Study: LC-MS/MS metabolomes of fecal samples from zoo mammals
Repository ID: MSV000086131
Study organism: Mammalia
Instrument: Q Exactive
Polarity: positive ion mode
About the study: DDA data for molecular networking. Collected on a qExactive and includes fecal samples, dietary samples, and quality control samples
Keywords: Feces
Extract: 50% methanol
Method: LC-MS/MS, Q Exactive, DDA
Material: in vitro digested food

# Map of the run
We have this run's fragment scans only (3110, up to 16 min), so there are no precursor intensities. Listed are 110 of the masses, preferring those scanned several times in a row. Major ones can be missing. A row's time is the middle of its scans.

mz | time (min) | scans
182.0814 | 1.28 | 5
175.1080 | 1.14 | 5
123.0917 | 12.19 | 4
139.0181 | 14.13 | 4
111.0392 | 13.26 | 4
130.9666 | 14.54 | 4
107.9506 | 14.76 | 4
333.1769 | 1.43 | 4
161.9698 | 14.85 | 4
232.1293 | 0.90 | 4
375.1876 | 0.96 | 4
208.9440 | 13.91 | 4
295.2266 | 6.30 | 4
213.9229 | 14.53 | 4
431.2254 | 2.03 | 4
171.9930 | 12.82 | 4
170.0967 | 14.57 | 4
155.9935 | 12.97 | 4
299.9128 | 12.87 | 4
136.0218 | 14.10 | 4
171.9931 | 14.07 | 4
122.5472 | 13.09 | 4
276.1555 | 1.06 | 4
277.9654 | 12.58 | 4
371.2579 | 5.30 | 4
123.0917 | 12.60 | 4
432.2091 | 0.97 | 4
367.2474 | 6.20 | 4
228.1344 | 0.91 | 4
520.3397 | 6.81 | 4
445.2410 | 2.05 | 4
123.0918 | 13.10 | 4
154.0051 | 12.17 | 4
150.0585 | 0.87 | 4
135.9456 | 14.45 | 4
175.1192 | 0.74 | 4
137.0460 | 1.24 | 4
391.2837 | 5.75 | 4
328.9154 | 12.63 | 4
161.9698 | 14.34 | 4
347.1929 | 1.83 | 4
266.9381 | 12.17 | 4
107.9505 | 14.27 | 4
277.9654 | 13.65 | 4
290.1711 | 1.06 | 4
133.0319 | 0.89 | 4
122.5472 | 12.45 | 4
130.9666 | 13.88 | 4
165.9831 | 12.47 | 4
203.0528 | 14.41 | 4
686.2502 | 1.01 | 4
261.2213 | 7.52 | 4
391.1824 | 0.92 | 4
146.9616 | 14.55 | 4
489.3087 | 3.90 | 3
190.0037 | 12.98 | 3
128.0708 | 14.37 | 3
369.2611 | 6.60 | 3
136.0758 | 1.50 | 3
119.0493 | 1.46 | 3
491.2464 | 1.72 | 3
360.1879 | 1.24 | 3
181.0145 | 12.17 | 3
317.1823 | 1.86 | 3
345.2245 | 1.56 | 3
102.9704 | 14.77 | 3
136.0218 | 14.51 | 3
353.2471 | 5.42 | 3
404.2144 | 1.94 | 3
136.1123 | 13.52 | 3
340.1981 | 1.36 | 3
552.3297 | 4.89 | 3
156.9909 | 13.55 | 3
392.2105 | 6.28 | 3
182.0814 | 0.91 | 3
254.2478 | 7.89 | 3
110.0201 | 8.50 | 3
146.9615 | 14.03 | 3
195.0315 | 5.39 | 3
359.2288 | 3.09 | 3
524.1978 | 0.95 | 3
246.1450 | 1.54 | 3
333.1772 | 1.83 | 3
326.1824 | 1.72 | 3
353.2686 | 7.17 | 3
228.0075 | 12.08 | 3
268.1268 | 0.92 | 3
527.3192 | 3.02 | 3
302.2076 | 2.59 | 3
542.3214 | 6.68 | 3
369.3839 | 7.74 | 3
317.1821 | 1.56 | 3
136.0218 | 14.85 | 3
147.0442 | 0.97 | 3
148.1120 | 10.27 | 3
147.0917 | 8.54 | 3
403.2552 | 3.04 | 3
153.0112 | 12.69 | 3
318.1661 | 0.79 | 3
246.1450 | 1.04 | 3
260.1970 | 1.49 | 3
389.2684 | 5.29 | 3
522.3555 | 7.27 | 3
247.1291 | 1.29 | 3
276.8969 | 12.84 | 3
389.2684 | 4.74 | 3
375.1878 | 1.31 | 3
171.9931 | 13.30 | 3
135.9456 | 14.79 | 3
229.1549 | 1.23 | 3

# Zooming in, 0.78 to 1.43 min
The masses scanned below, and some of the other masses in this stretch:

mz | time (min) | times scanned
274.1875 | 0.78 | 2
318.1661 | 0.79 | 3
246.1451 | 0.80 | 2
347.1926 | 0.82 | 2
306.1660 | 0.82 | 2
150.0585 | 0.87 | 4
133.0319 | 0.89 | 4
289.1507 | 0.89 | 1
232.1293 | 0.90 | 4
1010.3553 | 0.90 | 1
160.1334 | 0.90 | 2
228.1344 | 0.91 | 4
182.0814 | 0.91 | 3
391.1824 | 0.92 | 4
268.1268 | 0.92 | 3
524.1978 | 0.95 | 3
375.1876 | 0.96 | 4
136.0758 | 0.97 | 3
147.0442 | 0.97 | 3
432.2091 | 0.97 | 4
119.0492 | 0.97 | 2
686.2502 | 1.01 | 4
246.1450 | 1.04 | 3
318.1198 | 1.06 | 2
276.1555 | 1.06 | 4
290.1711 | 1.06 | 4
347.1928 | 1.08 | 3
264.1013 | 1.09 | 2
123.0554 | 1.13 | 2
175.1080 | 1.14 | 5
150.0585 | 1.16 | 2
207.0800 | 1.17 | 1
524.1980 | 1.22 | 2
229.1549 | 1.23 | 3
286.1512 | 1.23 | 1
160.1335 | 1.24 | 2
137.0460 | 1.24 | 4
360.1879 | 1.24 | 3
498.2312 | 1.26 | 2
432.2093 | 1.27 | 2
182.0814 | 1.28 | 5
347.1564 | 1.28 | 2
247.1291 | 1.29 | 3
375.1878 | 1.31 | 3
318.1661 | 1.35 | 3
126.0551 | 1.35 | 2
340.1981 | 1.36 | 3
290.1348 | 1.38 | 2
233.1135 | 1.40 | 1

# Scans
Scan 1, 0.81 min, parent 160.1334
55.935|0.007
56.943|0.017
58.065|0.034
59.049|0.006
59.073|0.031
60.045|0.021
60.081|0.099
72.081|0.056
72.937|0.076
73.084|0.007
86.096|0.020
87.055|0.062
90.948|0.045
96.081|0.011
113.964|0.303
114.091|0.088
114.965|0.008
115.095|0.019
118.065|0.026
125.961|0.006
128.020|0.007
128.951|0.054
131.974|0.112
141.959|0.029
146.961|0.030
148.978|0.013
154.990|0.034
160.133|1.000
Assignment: Best ion formula, uncertain: C8H18NO2+.

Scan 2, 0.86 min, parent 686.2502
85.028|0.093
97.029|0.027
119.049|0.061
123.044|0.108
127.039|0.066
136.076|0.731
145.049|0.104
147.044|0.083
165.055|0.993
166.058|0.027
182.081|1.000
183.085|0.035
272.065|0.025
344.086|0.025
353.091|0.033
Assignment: Low-mass fragments fit 145.049 C6H9O4+, 136.076 C8H10NO+, 127.039 C6H7O3+, 123.044 C7H7O2+, 85.028 C4H5O2+. Often a marker: 136.076 (tyrosine immonium); isomers are possible. Ranked ion formulas (unconfirmed): C35H41N3NaO8S+ 0.28.

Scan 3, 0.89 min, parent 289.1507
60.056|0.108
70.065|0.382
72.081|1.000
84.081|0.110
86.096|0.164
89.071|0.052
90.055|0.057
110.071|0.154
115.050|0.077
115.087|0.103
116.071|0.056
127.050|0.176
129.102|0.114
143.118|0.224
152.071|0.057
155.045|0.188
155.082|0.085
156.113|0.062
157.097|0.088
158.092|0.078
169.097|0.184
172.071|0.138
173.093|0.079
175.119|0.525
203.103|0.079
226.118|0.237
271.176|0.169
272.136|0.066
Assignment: C11H21N4O5+; most likely C11H20N4O5 as [M+H]+. No structure assigned.
Fragment ions: 226.118: C10H16N3O3+ (CH5NO2 lost) | 203.103: C8H15N2O4+ (C3H6N2O lost) | 175.119: C6H15N4O2+ (C5H6O3 lost) | 173.093: C7H13N2O3+ (C4H8N2O2 lost) | 172.071: C6H10N3O3+ (C5H11NO2 lost) | 169.097: C8H13N2O2+ (C3H8N2O3 lost) | 158.092: C6H12N3O2+ (C5H9NO3 lost) | 157.097: C7H13N2O2+ (C4H8N2O3 lost) | 156.113: C7H14N3O+ (C4H7NO4 lost) | 155.082: C7H11N2O2+ (C4H10N2O3 lost) | 155.045: C6H7N2O3+ (C5H14N2O2 lost) | 152.071: C8H10NO2+ (C3H11N3O3 lost) | 143.118: C7H15N2O+ (C4H6N2O4 lost) | 129.102: C6H13N2O+ (C5H8N2O4 lost) | 127.050: C5H7N2O2+ (C6H14N2O3 lost) | 116.071: C5H10NO2+ (C6H11N3O3 lost) | 115.087: C5H11N2O+ (C6H10N2O4 lost) | 115.050: C4H7N2O2+ (C7H14N2O3 lost) | 110.071: C5H8N3+ (C6H13NO5 lost) | 90.055: C3H8NO2+ (C8H13N3O3 lost) | 89.071: C3H9N2O+ | 86.096: C5H12N+ | 84.081: C5H10N+ | 72.081: C4H10N+ | 70.065: C4H8N+

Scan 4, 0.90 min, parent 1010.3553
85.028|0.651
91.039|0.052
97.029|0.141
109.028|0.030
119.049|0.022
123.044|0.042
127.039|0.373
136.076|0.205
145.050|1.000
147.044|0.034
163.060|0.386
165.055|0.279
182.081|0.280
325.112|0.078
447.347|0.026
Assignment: Low-mass fragments fit 163.060 C6H11O5+, 145.050 C6H9O4+, 136.076 C8H10NO+, 127.039 C6H7O3+, 97.029 C5H5O2+, 91.039 C3H7O3+, 85.028 C4H5O2+. Often a marker: 163.060 (hexose oxonium), 136.076 (tyrosine immonium); isomers are possible.

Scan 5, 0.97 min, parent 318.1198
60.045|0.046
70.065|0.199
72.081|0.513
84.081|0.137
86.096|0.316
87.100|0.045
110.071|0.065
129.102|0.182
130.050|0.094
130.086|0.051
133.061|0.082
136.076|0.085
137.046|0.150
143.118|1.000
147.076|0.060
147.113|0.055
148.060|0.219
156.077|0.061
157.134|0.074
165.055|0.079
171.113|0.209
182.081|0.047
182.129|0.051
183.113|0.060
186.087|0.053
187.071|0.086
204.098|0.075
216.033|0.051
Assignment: Ranked ion formulas (unconfirmed): C14H16N5O4+ 0.65. The first would be C14H15N5O4 as [M+H]+. Under C14H16N5O4+: assigned ions: 187.071 C7H11N2O4+, 186.087 C7H12N3O3+, 182.081 C9H12NO3+, 165.055 C9H9O3+, 156.077 C6H10N3O2+, 148.060 C5H10NO4+, 147.076 C5H11N2O3+, 137.046 C5H5N4O+, 136.076 C8H10NO+, 133.061 C4H9N2O3+, 130.086 C6H12NO2+, 130.050 C5H8NO3+, 110.071 C5H8N3+, 84.081 C5H10N+, 72.081 C4H10N+, 70.065 C4H8N+, 60.045 C2H6NO+.

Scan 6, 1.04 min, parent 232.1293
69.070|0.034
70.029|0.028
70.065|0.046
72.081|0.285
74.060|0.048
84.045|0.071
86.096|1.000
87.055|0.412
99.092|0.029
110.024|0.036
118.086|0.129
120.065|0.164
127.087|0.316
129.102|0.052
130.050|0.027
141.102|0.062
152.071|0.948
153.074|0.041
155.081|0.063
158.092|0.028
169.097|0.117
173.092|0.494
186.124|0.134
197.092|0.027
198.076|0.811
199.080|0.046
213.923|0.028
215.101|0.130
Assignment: C9H18N3O4+; most likely C9H17N3O4 as [M+H]+. No structure assigned. Class: Carboxylic acids and derivatives.
Ranked candidates for C9H17N3O4 [M+H]+: Asn-Val, CC(C)C(NC(=O)C(N)CC(N)=O)C(=O)O (32%) | something else (68%)
Fragment ions: 186.124: C8H16N3O2+ (CH2O2 lost) | 173.092: C7H13N2O3+ (C2H5NO lost) | 169.097: C8H13N2O2+ (CH5NO2 lost) | 155.081: C7H11N2O2+ (C2H7NO2 lost) | 152.071: C8H10NO2+ | 141.102: C7H13N2O+ (C2H5NO3 lost) | 129.102: C6H13N2O+ (C3H5NO3 lost) | 127.087: C6H11N2O+ (C3H7NO3 lost) | 120.065: C4H10NO3+ (C5H8N2O lost) | 118.086: C5H12NO2+ (C4H6N2O2 lost) | 87.055: C3H7N2O+ (C6H11NO3 lost) | 86.096: C5H12N+ (C4H6N2O4 lost) | 84.045: C4H6NO+ (C5H12N2O3 lost) | 74.060: C3H8NO+ (C6H10N2O3 lost) | 72.081: C4H10N+ (C5H8N2O4 lost) | 70.065: C4H8N+ (C5H10N2O4 lost)

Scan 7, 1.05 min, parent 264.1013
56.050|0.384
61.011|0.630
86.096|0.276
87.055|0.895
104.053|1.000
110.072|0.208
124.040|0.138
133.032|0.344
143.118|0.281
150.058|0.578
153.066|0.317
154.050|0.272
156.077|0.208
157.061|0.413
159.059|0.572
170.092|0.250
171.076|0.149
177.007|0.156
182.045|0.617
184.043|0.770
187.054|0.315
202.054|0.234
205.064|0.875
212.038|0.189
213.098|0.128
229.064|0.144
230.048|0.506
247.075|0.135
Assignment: C9H18N3O4S+; most likely C9H17N3O4S as [M+H]+. No structure assigned.
Ranked candidates for C9H17N3O4S [M+H]+: Asn-Met, CSCCC(NC(=O)C(N)CC(N)=O)C(=O)O (47%) | something else (53%)
Fragment ions: 247.075: C9H15N2O4S+ (NH3 lost) | 229.064: C9H13N2O3S+ (H2O + NH3 lost) | 205.064: C7H13N2O3S+ (C2H5NO lost) | 202.054: C8H12NO3S+ (CH6N2O lost) | 187.054: C7H11N2O2S+ (C2H7NO2 lost) | 184.043: C8H10NO2S+ | 171.076: C7H11N2O3+ (C2H7NOS lost) | 170.092: C7H12N3O2+ (C2H6O2S lost) | 159.059: C6H11N2OS+ (C3H7NO3 lost) | 157.061: C6H9N2O3+ (C3H9NOS lost) | 156.077: C6H10N3O2+ (C3H8O2S lost) | 154.050: C7H8NO3+ | 153.066: C7H9N2O2+ | 150.058: C5H12NO2S+ (C4H6N2O2 lost) | 143.118: C7H15N2O+ (C2H3NO3S lost) | 133.032: C5H9O2S+ (C4H9N3O2 lost) | 124.040: C6H6NO2+ | 110.072: C5H8N3+ (C4H10O4S lost) | 104.053: C4H10NS+ (C5H8N2O4 lost) | 87.055: C3H7N2O+ (C6H11NO3S lost) | 86.096: C5H12N+ (C4H6N2O4S lost) | 61.011: C2H5S+ | 56.050: C3H6N+

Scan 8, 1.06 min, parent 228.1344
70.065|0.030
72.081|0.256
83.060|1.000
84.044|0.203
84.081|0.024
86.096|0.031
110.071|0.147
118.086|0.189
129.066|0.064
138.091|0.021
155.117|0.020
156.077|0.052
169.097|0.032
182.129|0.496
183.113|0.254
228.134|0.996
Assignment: The ion is C10H18N3O3+. Class: Carboxylic acids and derivatives.
Fragment ions: 228.134: precursor | 183.113: C9H15N2O2+ (CH3NO lost) | 182.129: C9H16N3O+ (CH2O2 lost) | 156.077: C6H10N3O2+ (C4H8O lost) | 129.066: C5H9N2O2+ (C5H9NO lost) | 118.086: C5H12NO2+ (C5H6N2O lost) | 110.071: C5H8N3+ (C5H10O3 lost) | 84.044: C4H6NO+ (C6H12N2O2 lost) | 83.060: C4H7N2+ (C6H11NO3 lost) | 72.081: C4H10N+ (C6H8N2O3 lost)

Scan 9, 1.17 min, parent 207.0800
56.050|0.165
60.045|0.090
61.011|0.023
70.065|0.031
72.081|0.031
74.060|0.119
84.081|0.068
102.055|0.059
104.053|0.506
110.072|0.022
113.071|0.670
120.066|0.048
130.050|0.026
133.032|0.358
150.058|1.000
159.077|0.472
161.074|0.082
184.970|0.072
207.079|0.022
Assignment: C7H14N2O3S, seen as [M+H]+. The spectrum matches Glycyl-dl-methionine, CSCCC(NC(=O)CN)C(=O)O (MSI level 2). A positional isomer or stereoisomer could give the same spectrum.
Fragment ions: 207.079: precursor | 161.074: C6H13N2OS+ (CH2O2 lost) | 159.077: C6H11N2O3+ (CH4S lost) | 150.058: C5H12NO2S+ (*NC(CCSC)C(=O)O) | 133.032: C5H9O2S+ (*C(CCSC)C(=O)O) | 130.050: C5H8NO3+ (C2H7NS lost) | 113.071: C5H9N2O+ (C2H6O2S lost) | 104.053: C4H10NS+ (C3H5NO3 lost) | 102.055: C4H8NO2+ (C3H7NOS lost) | 84.081: C5H10N+ (C2H5NO3S lost) | 74.060: C3H8NO+ (C4H7NO2S lost) | 72.081: C4H10N+ (C3H5NO3S lost) | 70.065: C4H8N+ (C3H7NO3S lost) | 61.011: C2H5S+ (C5H10N2O3 lost) | 60.045: C2H6NO+ (C5H9NO2S lost) | 56.050: C3H6N+ (C4H9NO3S lost)

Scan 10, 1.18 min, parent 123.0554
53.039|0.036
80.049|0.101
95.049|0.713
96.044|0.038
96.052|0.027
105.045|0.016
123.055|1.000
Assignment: The ion is C6H7N2O+.

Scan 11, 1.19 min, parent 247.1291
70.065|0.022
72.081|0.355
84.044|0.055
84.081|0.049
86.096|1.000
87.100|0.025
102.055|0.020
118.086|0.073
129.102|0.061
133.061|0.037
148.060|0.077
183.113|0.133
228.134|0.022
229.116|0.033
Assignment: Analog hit: Leu-Glu | CC(C)CC(N)C(=O)NC(CCC(=O)O)C(=O)O | [M+H]+ | delta -14.0157 | -CH2. So [M+H]+ of C10H18N2O5. Likely change: one CH2 fewer (demethylated form or lower homolog). The link is tentative.
Fragment ions: 148.060: C5H10NO4+ (C5H9NO lost) | 133.061: C4H9N2O3+ (C6H10O2 lost) | 129.102: C6H13N2O+ (C4H6O4 lost) | 118.086: C5H12NO2+ (C5H7NO3 lost) | 102.055: C4H8NO2+ (C6H11NO3 lost) | 86.096: C5H12N+ (C5H7NO5 lost) | 84.081: C5H10N+ (C5H9NO5 lost) | 84.044: C4H6NO+ (C6H13NO4 lost) | 72.081: C4H10N+ (C6H9NO5 lost) | 70.065: C4H8N+ (C6H11NO5 lost)

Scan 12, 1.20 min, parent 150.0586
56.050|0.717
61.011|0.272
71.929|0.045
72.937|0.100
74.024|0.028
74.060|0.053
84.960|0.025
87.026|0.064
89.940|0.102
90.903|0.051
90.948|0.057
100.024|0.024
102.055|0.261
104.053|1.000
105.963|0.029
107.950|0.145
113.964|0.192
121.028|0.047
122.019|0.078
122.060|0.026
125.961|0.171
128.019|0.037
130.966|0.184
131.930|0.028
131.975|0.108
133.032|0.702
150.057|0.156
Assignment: The ion is C5H12NO2S+. May be an in-source fragment.
Fragment ions: 150.057: precursor | 133.032: C5H9O2S+ (NH3 lost) | 104.053: C4H10NS+ (CH2O2 lost) | 102.055: C4H8NO2+ (CH4S lost) | 87.026: C4H7S+ (CH5NO2 lost) | 74.060: C3H8NO+ (C2H4OS lost) | 61.011: C2H5S+ (C3H7NO2 lost) | 56.050: C3H6N+ (C2H6O2S lost)

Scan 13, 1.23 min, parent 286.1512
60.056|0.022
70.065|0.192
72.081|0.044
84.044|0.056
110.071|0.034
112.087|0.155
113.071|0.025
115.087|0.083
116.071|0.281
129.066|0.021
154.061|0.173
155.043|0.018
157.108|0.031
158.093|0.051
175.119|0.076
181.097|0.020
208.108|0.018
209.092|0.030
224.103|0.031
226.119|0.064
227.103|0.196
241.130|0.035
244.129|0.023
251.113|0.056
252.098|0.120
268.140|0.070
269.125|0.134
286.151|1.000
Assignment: C11H20N5O4+; most likely C11H19N5O4 as [M+H]+. No structure assigned.
Ranked candidates for C11H19N5O4 [M+H]+: NC(N)=NCCCC(NC(=O)C1CCC(=O)N1)C(=O)O (17%) | something else (83%)
Fragment ions: 286.151: precursor | 269.125: C11H17N4O4+ (NH3 lost) | 268.140: C11H18N5O3+ (H2O lost) | 251.113: C11H15N4O3+ (H2O + NH3 lost) | 244.129: C10H18N3O4+ (CH2N2 lost) | 241.130: C10H17N4O3+ (CH3NO lost) | 227.103: C10H15N2O4+ (CH5N3 lost) | 226.119: C10H16N3O3+ (CH4N2O lost) | 224.103: C10H14N3O3+ (CH6N2O lost) | 209.092: C10H13N2O3+ (CH7N3O lost) | 208.108: C10H14N3O2+ (CH6N2O2 lost) | 181.097: C9H13N2O2+ (C2H7N3O2 lost) | 175.119: C6H15N4O2+ (C5H5NO2 lost) | 158.093: C6H12N3O2+ (C5H8N2O2 lost) | 157.108: C6H13N4O+ (C5H7NO3 lost) | 154.061: C6H8N3O2+ (C5H12N2O2 lost) | 129.066: C5H9N2O2+ (C6H11N3O2 lost) | 116.071: C5H10NO2+ (C6H10N4O2 lost) | 115.087: C5H11N2O+ (C6H9N3O3 lost) | 113.071: C5H9N2O+ (C6H11N3O3 lost) | 112.087: C5H10N3+ (C6H10N2O4 lost) | 110.071: C5H8N3+ (C6H12N2O4 lost) | 84.044: C4H6NO+ | 72.081: C4H10N+ | 70.065: C4H8N+

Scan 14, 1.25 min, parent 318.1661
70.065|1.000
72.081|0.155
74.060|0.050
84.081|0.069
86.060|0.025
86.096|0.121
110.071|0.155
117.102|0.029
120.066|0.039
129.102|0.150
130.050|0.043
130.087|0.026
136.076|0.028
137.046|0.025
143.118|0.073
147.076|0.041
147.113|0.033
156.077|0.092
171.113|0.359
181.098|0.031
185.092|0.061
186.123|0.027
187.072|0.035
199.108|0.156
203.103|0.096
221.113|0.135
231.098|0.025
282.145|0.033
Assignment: [M+H]+ of C13H23N3O6; a weak lead is Pro-Thr-Thr, CC(O)C(NC(=O)C(NC(=O)C1CCCN1)C(C)O)C(=O)O or something close to it.
Fragment ions: 221.113: C8H17N2O5+ (C5H7NO lost) | 203.103: C8H15N2O4+ (C5H9NO2 lost) | 199.108: C9H15N2O3+ (C4H9NO3 lost) | 185.092: C8H13N2O3+ (C5H11NO3 lost) | 171.113: C8H15N2O2+ (C5H9NO4 lost) | 156.077: C6H10N3O2+ (C7H14O4 lost) | 147.076: C5H11N2O3+ (C8H13NO3 lost) | 143.118: C7H15N2O+ (C6H9NO5 lost) | 130.050: C5H8NO3+ (C8H16N2O3 lost) | 129.102: C6H13N2O+ (C7H11NO5 lost) | 110.071: C5H8N3+ | 86.096: C5H12N+ | 84.081: C5H10N+ | 74.060: C3H8NO+ | 72.081: C4H10N+ | 70.065: C4H8N+

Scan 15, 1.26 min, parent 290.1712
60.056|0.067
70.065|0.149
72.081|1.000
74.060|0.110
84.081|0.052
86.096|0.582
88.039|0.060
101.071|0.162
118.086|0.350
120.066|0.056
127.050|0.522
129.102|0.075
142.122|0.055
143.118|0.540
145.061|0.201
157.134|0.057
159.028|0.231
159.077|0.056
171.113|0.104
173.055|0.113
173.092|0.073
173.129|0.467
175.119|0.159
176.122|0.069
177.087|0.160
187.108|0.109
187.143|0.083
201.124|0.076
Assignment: C12H24N3O5+; most likely C12H23N3O5 as [M+H]+. No structure assigned.
Ranked candidates for C12H23N3O5 [M+H]+: Leu-Ala-Ser, CC(C)CC(N)C(=O)NC(C)C(=O)NC(CO)C(=O)O (14%) | something else (86%)
Fragment ions: 201.124: C9H17N2O3+ (C3H7NO2 lost) | 187.143: C9H19N2O2+ (C3H5NO3 lost) | 187.108: C8H15N2O3+ (C4H9NO2 lost) | 177.087: C6H13N2O4+ (C6H11NO lost) | 173.129: C8H17N2O2+ (C4H7NO3 lost) | 173.092: C7H13N2O3+ (C5H11NO2 lost) | 173.055: C6H9N2O4+ (C6H15NO lost) | 171.113: C8H15N2O2+ (C4H9NO3 lost) | 159.077: C6H11N2O3+ (C6H13NO2 lost) | 159.028: C6H7O5+ (C6H17N3 lost) | 157.134: C8H17N2O+ (C4H7NO4 lost) | 145.061: C5H9N2O3+ (C7H15NO2 lost) | 143.118: C7H15N2O+ (C5H9NO4 lost) | 142.122: C8H16NO+ (C4H8N2O4 lost) | 129.102: C6H13N2O+ (C6H11NO4 lost) | 127.050: C5H7N2O2+ (C7H17NO3 lost) | 120.066: C4H10NO3+ (C8H14N2O2 lost) | 118.086: C5H12NO2+ (C7H12N2O3 lost) | 101.071: C4H9N2O+ (C8H15NO4 lost) | 88.039: C3H6NO2+ | 86.096: C5H12N+ | 84.081: C5H10N+ | 74.060: C3H8NO+ | 72.081: C4H10N+ | 70.065: C4H8N+

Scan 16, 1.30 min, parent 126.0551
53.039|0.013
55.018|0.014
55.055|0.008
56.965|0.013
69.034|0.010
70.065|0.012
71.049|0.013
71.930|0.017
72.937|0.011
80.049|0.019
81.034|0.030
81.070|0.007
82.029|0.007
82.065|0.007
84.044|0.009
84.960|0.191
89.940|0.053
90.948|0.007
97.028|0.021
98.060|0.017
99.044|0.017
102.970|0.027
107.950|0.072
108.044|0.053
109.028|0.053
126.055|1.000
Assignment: Best ion formula, uncertain: C6H8NO2+.

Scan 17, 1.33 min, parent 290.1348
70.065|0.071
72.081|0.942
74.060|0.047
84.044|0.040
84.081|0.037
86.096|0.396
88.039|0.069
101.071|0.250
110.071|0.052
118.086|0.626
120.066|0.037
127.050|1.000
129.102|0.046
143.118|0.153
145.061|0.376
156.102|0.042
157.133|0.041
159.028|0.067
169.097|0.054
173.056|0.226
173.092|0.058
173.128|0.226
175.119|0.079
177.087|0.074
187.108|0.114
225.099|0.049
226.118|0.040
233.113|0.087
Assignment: C11H20N3O6+; most likely C11H19N3O6 as [M+H]+. No structure assigned.
Ranked candidates for C11H19N3O6 [M+H]+: Gly-Asp-Val, CC(C)C(NC(=O)C(CC(=O)O)NC(=O)CN)C(=O)O (47%) | something else (53%)
Fragment ions: 233.113: C9H17N2O5+ (C2H3NO lost) | 226.118: C10H16N3O3+ (CH2O2 + H2O lost) | 187.108: C8H15N2O3+ (C3H5NO3 lost) | 177.087: C6H13N2O4+ (C5H7NO2 lost) | 173.128: C8H17N2O2+ (C3H3NO4 lost) | 173.092: C7H13N2O3+ (C4H7NO3 lost) | 173.056: C6H9N2O4+ (C5H11NO2 lost) | 169.097: C8H13N2O2+ (C3H7NO4 lost) | 157.133: C8H17N2O+ (C3H3NO5 lost) | 156.102: C8H14NO2+ (C3H6N2O4 lost) | 145.061: C5H9N2O3+ (C6H11NO3 lost) | 143.118: C7H15N2O+ (C4H5NO5 lost) | 129.102: C6H13N2O+ (C5H7NO5 lost) | 127.050: C5H7N2O2+ (C6H13NO4 lost) | 118.086: C5H12NO2+ (C6H8N2O4 lost) | 110.071: C5H8N3+ (C6H12O6 lost) | 101.071: C4H9N2O+ (C7H11NO5 lost) | 88.039: C3H6NO2+ | 86.096: C5H12N+ | 84.044: C4H6NO+ | 74.060: C3H8NO+ | 72.081: C4H10N+ | 70.065: C4H8N+

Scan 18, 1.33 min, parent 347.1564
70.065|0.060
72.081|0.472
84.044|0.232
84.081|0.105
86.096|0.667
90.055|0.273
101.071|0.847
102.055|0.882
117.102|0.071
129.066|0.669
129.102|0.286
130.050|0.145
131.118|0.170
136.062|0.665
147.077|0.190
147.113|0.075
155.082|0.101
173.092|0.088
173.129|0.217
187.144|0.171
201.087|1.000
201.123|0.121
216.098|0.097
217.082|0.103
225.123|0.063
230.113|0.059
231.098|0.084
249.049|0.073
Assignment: C13H23N4O7+; most likely C13H22N4O7 as [M+H]+. No structure assigned.
Fragment ions: 231.098: C9H15N2O5+ (C4H8N2O2 lost) | 230.113: C9H16N3O4+ (C4H7NO3 lost) | 225.123: C11H17N2O3+ (C2H6N2O4 lost) | 217.082: C8H13N2O5+ (C5H10N2O2 lost) | 216.098: C8H14N3O4+ (C5H9NO3 lost) | 201.123: C9H17N2O3+ (C4H6N2O4 lost) | 201.087: C8H13N2O4+ (C5H10N2O3 lost) | 187.144: C9H19N2O2+ (C4H4N2O5 lost) | 173.129: C8H17N2O2+ (C5H6N2O5 lost) | 173.092: C7H13N2O3+ (C6H10N2O4 lost) | 155.082: C7H11N2O2+ (C6H12N2O5 lost) | 147.113: C6H15N2O2+ | 147.077: C5H11N2O3+ | 131.118: C6H15N2O+ | 130.050: C5H8NO3+ | 129.102: C6H13N2O+ | 129.066: C5H9N2O2+ | 117.102: C5H13N2O+ | 102.055: C4H8NO2+ | 101.071: C4H9N2O+ | 90.055: C3H8NO2+ | 86.096: C5H12N+ | 84.081: C5H10N+ | 84.044: C4H6NO+ | 72.081: C4H10N+ | 70.065: C4H8N+

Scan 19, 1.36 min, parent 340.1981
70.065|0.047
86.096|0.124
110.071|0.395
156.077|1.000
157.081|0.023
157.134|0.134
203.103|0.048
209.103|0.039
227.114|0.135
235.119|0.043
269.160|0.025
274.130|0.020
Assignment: [M+H]+ of C15H25N5O4; a weak lead is CCC(C)C(NC(=O)C(C)N)C(=O)NC(Cc1cnc[nH]1)C(=O)O or something close to it.
Ranked candidates for C15H25N5O4 [M+H]+: CCC(C)C(NC(=O)C(C)N)C(=O)NC(Cc1cnc[nH]1)C(=O)O (43%) | CC(C)CC(NC(=O)C(C)N)C(=O)NC(Cc1cnc[nH]1)C(=O)O (5%) | something else (52%)
Fragment ions: 235.119: C11H15N4O2+ (C4H11NO2 lost) | 227.114: C9H15N4O3+ (C6H11NO lost) | 203.103: C8H15N2O4+ (C7H11N3 lost) | 157.134: C8H17N2O+ (C7H9N3O3 lost) | 156.077: C6H10N3O2+ (C9H16N2O2 lost) | 110.071: C5H8N3+ | 86.096: C5H12N+ | 70.065: C4H8N+

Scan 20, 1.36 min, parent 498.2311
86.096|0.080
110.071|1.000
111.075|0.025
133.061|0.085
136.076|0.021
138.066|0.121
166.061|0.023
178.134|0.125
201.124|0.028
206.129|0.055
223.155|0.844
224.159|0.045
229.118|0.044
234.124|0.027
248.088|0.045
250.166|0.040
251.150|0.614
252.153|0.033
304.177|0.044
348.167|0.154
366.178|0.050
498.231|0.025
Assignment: C20H32N7O8+; most likely C20H31N7O8 as [M+H]+. No structure assigned.
Ranked candidates for C20H31N7O8 [M+H]+: CC(C)CC(NC(=O)C(N)Cc1cnc[nH]1)C(=O)NC(CC(=O)O)C(=O)NC(CC(N)=O)C(=O)O (in silico) (8%) | CCC(C)C(NC(=O)C(N)Cc1cnc[nH]1)C(=O)NC(CC(=O)O)C(=O)NC(CC(N)=O)C(=O)O (in silico) (3%) | something else (89%)
Fragment ions: 498.231: precursor | 366.178: C16H24N5O5+ (C4H8N2O3 lost) | 304.177: C15H22N5O2+ (C5H10N2O6 lost) | 251.150: C12H19N4O2+ | 248.088: C8H14N3O6+ | 229.118: C10H17N2O4+ | 223.155: C11H19N4O+ | 206.129: C11H16N3O+ | 178.134: C10H16N3+ | 138.066: C6H8N3O+ | 133.061: C4H9N2O3+ | 110.071: C5H8N3+ | 86.096: C5H12N+

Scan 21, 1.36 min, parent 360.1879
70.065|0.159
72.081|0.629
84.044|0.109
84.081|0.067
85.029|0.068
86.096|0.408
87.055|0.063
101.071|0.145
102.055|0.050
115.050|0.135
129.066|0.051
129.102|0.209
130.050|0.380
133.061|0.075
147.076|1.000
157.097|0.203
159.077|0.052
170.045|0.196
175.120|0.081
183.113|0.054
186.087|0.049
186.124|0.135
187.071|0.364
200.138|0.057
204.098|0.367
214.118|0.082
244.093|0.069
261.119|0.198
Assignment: C14H26N5O6+; most likely C14H25N5O6 as [M+H]+. No structure assigned.
Ranked candidates for C14H25N5O6 [M+H]+: CC(C)C(N)C(=O)NCC(=O)NCC(=O)NC(CCC(N)=O)C(=O)O (in silico) (19%) | something else (81%)
Fragment ions: 261.119: C9H17N4O5+ (C5H9NO lost) | 244.093: C9H14N3O5+ (C5H12N2O lost) | 214.118: C9H16N3O3+ (C5H10N2O3 lost) | 204.098: C7H14N3O4+ (C7H12N2O2 lost) | 200.138: C9H18N3O2+ (C5H8N2O4 lost) | 187.071: C7H11N2O4+ (C7H15N3O2 lost) | 186.124: C8H16N3O2+ (C6H10N2O4 lost) | 186.087: C7H12N3O3+ (C7H14N2O3 lost) | 183.113: C9H15N2O2+ (C5H11N3O4 lost) | 170.045: C7H8NO4+ (C7H18N4O2 lost) | 159.077: C6H11N2O3+ | 157.097: C7H13N2O2+ | 147.076: C5H11N2O3+ | 133.061: C4H9N2O3+ | 130.050: C5H8NO3+ | 129.102: C6H13N2O+ | 129.066: C5H9N2O2+ | 115.050: C4H7N2O2+ | 102.055: C4H8NO2+ | 101.071: C4H9N2O+ | 87.055: C3H7N2O+ | 86.096: C5H12N+ | 85.029: C4H5O2+ | 84.081: C5H10N+ | 84.044: C4H6NO+ | 72.081: C4H10N+ | 70.065: C4H8N+

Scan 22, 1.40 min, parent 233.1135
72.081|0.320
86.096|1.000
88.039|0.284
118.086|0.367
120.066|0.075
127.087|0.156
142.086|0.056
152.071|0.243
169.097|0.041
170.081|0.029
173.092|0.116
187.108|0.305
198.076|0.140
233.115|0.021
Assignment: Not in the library, but it fragments like aspartylleucine (CC(C)CC(NC(=O)C(N)CC(=O)O)C(=O)O) offset by -14.0157 = -CH2. Ion C9H17N2O5+, neutral C9H16N2O5. Reads as one CH2 fewer (demethylated form or lower homolog). The link is tentative.
Fragment ions: 233.115: precursor | 198.076: C9H12NO4+ (H2O + NH3 lost) | 187.108: C8H15N2O3+ (CH2O2 lost) | 173.092: C7H13N2O3+ (C2H4O2 lost) | 170.081: C8H12NO3+ (CH5NO2 lost) | 169.097: C8H13N2O2+ (CH2O2 + H2O lost) | 152.071: C8H10NO2+ | 142.086: C7H12NO2+ (C2H5NO3 lost) | 127.087: C6H11N2O+ (C3H6O4 lost) | 118.086: C5H12NO2+ (C4H5NO3 lost) | 88.039: C3H6NO2+ (C6H11NO3 lost) | 86.096: C5H12N+ (C4H5NO5 lost) | 72.081: C4H10N+ (C5H7NO5 lost)

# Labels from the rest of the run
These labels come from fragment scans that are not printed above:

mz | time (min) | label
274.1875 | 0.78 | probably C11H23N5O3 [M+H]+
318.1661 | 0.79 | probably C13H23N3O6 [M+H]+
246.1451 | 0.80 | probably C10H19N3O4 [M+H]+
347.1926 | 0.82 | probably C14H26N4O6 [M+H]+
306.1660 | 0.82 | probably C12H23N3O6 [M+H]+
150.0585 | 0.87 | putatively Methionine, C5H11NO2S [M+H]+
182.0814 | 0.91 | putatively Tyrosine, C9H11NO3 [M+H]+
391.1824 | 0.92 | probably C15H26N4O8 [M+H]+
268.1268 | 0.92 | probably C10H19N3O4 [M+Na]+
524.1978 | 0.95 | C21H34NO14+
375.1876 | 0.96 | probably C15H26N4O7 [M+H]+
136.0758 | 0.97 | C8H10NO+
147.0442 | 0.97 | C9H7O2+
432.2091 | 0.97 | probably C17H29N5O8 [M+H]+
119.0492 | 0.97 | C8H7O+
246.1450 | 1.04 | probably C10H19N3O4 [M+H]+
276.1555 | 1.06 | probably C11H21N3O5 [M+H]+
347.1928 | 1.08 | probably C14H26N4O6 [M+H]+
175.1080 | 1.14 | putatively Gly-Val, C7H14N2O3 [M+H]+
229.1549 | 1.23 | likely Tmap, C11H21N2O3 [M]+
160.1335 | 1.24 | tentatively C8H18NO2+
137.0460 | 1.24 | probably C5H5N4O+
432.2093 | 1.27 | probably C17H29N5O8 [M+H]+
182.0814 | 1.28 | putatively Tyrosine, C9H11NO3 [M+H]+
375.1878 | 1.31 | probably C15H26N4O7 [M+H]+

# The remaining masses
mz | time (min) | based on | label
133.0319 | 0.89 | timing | probably [M+H-NH3]+ of the molecule that gives 150.0585 (putatively Methionine)
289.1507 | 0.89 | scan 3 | probably C11H20N4O5 [M+H]+
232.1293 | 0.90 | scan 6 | probably C9H17N3O4 [M+H]+
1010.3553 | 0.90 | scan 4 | unknown
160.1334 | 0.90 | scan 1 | tentatively C8H18NO2+
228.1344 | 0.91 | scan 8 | C10H18N3O3+
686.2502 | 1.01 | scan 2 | unknown
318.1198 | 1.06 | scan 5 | unknown
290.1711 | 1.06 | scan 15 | probably C12H23N3O5 [M+H]+
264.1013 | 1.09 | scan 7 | probably C9H17N3O4S [M+H]+
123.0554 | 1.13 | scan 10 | probably C6H7N2O+
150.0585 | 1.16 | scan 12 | C5H12NO2S+
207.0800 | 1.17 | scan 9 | putatively Glycyl-dl-methionine, C7H14N2O3S [M+H]+
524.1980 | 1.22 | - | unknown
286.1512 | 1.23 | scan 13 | probably C11H19N5O4 [M+H]+
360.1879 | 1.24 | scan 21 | probably C14H25N5O6 [M+H]+
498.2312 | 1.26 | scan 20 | probably C20H31N7O8 [M+H]+
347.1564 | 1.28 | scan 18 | probably C13H22N4O7 [M+H]+
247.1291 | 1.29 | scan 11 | probably C10H18N2O5 [M+H]+
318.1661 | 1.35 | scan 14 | tentatively Pro-Thr-Thr or an isomer, C13H23N3O6 [M+H]+
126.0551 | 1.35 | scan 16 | tentatively C6H8NO2+
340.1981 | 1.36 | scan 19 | tentatively CCC(C)C(NC(=O)C(C)N)C(=O)NC(Cc1cnc[nH]1)C(=O)O or an isomer, C15H25N5O4 [M+H]+
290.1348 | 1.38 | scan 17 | probably C11H19N3O6 [M+H]+
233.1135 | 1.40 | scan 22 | C9H17N2O5+

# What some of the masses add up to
- At 0.87 min, 2 masses probably come from one molecule, putatively Methionine (C5H11NO2S): 150.0585 [M+H]+ and 133.0319 [M+H-NH3]+.